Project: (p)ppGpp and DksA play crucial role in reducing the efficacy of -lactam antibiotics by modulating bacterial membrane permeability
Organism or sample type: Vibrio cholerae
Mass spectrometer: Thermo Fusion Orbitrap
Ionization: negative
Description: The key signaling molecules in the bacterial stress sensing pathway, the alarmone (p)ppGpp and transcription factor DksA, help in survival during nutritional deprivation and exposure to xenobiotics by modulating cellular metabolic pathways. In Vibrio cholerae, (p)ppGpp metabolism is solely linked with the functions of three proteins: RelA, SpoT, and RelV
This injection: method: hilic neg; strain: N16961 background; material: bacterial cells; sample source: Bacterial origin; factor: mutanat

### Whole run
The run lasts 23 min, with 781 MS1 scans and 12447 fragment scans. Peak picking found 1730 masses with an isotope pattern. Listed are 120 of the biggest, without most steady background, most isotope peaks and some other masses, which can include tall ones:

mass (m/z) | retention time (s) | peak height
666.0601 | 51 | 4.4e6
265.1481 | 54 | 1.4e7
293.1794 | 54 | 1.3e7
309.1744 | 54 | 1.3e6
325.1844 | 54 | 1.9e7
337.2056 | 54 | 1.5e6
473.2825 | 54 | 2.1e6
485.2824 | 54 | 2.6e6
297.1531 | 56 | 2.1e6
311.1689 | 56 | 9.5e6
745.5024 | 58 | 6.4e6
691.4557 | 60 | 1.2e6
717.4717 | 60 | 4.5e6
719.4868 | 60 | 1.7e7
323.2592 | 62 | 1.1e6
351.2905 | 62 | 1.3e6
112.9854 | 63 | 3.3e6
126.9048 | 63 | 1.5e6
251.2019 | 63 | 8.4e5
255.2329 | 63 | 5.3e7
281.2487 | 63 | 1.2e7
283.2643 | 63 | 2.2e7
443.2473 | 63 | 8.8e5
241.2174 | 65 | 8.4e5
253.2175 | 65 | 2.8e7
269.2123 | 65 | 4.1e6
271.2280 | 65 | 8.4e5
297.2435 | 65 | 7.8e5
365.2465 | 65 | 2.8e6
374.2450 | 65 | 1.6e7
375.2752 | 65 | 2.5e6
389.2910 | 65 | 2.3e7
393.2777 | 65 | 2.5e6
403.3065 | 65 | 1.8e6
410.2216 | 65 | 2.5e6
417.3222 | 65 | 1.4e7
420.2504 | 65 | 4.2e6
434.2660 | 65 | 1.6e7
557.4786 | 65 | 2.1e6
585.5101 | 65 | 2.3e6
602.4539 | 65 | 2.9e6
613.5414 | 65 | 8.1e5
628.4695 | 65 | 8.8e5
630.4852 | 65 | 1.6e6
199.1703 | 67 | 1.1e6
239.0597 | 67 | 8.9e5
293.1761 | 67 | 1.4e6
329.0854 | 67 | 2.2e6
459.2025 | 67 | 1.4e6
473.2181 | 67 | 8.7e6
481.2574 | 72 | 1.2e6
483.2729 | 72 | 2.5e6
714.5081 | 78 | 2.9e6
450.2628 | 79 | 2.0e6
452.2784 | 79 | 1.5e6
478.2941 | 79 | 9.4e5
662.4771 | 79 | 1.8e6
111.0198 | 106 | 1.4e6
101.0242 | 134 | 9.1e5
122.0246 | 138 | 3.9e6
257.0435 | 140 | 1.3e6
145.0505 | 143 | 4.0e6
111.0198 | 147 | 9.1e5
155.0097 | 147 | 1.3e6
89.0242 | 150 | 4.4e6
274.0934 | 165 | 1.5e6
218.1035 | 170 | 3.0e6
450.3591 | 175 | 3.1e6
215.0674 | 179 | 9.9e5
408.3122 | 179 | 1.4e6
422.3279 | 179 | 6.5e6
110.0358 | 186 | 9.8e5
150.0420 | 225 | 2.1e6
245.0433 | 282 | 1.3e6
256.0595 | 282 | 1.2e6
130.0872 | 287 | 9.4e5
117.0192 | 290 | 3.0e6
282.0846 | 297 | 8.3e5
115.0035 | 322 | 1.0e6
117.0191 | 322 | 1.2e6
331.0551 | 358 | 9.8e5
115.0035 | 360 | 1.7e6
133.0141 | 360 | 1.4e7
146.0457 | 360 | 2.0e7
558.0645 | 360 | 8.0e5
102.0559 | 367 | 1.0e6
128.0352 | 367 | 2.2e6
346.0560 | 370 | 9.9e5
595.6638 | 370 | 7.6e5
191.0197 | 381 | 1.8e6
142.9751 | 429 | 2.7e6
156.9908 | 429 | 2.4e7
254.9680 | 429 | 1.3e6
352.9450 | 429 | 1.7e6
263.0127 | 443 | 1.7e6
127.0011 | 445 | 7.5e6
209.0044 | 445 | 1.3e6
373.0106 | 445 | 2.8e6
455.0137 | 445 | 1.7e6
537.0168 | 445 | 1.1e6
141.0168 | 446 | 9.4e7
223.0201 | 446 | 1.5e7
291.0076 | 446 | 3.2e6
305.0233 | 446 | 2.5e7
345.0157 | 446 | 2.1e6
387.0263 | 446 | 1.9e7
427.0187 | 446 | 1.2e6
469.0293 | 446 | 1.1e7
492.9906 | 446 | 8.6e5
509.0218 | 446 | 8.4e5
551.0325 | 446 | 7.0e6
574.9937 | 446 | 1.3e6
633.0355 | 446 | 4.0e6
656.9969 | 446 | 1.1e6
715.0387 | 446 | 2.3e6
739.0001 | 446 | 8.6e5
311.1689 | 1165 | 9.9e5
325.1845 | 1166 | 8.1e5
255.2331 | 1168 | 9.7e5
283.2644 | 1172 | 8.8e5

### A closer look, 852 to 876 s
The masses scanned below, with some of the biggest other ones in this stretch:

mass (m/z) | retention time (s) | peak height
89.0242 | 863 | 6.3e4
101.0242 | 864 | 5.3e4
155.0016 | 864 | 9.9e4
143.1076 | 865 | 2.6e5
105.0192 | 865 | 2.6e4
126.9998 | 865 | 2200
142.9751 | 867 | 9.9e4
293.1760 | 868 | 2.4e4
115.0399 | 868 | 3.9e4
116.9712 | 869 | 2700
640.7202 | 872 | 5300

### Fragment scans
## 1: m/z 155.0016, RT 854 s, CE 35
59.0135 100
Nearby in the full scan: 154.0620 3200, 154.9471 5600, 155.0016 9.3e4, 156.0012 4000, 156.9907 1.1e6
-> Best ion formula, uncertain: C3H7O5S-. This spectrum alone may not be enough to confirm it. Confidence 0.79.
Ranked candidates for C3H8O5S [M-H]-:
  LLQ, O=S(=O)(O)CC(O)CO, p=0.45
  2,2-dihydroxypropane-1-sulfonic acid, CC(O)(O)CS(=O)(=O)O, p=0.03
  something else, p=0.52

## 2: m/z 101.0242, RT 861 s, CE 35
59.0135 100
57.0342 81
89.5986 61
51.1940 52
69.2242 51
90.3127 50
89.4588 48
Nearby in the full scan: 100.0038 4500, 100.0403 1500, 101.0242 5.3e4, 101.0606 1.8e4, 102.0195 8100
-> Losses from the precursor: C2H2O to 59.0135, CO2 to 57.0342. Ion formula C4H5O3-; adduct and structure open. Much of the strong signal is not assigned to this ion.

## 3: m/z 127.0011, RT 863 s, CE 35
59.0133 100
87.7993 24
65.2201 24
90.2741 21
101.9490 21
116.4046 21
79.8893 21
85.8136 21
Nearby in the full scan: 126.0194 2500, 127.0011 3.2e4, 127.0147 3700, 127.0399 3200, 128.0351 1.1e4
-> Ion formula C3H4NaO4-; adduct and structure open. This ion alone may not settle the call. Much of the strong signal is not assigned to this ion.

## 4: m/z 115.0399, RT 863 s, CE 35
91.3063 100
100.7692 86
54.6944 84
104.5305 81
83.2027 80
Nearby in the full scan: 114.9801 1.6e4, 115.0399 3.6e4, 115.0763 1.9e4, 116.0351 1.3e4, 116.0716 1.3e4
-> Best ion formula, uncertain: C5H7O3-. This scan alone may not settle the call. Much of the strong signal is not assigned to this ion. The spectrum may be mixed.

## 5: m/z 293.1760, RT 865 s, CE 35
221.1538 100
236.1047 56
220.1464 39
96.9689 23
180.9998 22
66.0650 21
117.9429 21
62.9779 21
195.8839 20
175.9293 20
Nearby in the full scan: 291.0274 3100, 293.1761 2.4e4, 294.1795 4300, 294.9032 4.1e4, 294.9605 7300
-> Ion formula C17H25O4-; adduct and structure open. This scan alone may not settle the call. Confidence 0.98.

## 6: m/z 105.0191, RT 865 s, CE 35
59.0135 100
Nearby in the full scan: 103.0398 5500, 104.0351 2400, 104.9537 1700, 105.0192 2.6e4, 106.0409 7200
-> Losses from the precursor: CH2O2 to 59.0135. Ion formula C3H5O4-; adduct and structure open. This scan alone may not settle the call. Confidence 0.98.

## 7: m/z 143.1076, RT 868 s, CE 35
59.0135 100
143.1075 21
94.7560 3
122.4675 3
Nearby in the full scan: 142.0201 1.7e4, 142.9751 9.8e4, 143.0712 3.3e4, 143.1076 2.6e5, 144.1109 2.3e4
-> Likely formula C8H16O2 ([M-H]-, ion C8H15O2-). This scan alone may not settle the call. Confidence 0.74.
Ranked candidates for C8H16O2 [M-H]-:
  Hexyl acetate, CCCCCCOC(C)=O, p=0.22
  something else, p=0.78

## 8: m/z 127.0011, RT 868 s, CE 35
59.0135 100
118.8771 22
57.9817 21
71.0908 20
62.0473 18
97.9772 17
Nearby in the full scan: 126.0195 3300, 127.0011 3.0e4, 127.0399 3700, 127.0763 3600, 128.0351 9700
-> Best ion formula, uncertain: C3H4NaO4-. This ion alone may not settle the call. Confidence 0.85.

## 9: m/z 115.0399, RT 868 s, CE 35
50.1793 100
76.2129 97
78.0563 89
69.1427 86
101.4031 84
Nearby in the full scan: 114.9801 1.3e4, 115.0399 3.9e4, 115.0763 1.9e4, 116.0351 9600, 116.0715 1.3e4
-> Ion formula C5H7O3-; adduct and structure open. This scan alone may not settle the call. Much of the strong signal is not assigned to this ion.

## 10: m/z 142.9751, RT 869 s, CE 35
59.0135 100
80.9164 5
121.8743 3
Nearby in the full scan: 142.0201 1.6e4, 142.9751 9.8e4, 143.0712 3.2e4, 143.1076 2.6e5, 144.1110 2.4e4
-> Best ion formula, uncertain: C2H4ClO5-. This ion alone may not settle the call. Confidence 0.75. The spectrum may be mixed.

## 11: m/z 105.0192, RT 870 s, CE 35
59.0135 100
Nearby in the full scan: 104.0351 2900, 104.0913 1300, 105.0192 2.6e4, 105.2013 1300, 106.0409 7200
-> Losses from the precursor: CH2O2 to 59.0135. Ion formula C3H5O4-; adduct and structure open. This scan alone may not settle the call. Confidence 0.98.

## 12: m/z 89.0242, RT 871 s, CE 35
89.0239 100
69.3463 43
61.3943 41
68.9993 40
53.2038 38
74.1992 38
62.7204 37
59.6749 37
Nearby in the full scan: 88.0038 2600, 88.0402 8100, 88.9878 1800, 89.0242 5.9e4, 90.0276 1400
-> Ion formula C3H5O3-; adduct and structure open. This scan alone may not settle the call. Much of the strong signal is not assigned to this ion.

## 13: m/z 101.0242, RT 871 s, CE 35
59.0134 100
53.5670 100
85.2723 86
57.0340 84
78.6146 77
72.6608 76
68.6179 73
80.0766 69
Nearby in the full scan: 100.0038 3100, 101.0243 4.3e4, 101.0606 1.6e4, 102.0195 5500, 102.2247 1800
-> Losses from the precursor: C2H2O to 59.0134, CO2 to 57.0340. Best ion formula, uncertain: C4H5O3-. Much of the strong signal is not assigned to this ion.

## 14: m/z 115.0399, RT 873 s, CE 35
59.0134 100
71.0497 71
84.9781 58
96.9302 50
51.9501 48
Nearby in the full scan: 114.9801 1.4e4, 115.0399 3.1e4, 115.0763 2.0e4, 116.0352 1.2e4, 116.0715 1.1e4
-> Losses from the precursor: CO2 to 71.0497. Best ion formula, uncertain: C5H7O3-. Confidence 0.87. The spectrum may be mixed.
Ranked candidates for C5H8O3 [M-H]-:
  5-oxopentanoate, O=CCCCC(=O)O, p=0.25
  Ethyl pyruvate, CCOC(=O)C(C)=O, p=0.11
  2-(1-hydroxycyclopropyl)acetic acid, O=C(O)CC1(O)CC1, p=0.05
  something else, p=0.59

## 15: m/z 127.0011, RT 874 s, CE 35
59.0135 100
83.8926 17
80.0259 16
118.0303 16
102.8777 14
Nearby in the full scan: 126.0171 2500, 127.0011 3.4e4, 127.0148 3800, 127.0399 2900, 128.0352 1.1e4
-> Best ion formula, uncertain: C3H4NaO4-. This ion alone may not settle the call. Confidence 0.72.

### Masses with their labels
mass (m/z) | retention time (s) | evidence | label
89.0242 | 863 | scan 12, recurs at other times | probably C3H5O3- (the spectrum may be mixed) (perhaps background, or a peak's tail)
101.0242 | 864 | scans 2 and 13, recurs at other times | probably C4H5O3- (the spectrum may be mixed) (perhaps background, or a peak's tail)
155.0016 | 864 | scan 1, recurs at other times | tentatively C3H7O5S- (perhaps background, or a peak's tail)
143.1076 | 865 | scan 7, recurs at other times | probably C8H16O2 [M-H]- (perhaps background, or a peak's tail)
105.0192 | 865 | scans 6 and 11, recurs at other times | probably C3H5O4- (perhaps background, or a peak's tail)
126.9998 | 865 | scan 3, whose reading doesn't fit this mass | not assigned
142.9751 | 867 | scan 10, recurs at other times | tentatively C2H4ClO5- (the spectrum may be mixed) (perhaps background, or a peak's tail)
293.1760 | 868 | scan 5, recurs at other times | probably C17H25O4- (perhaps background, or a peak's tail)
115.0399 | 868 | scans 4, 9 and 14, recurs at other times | tentatively C5H7O3- (the spectrum may be mixed) (perhaps background, or a peak's tail)
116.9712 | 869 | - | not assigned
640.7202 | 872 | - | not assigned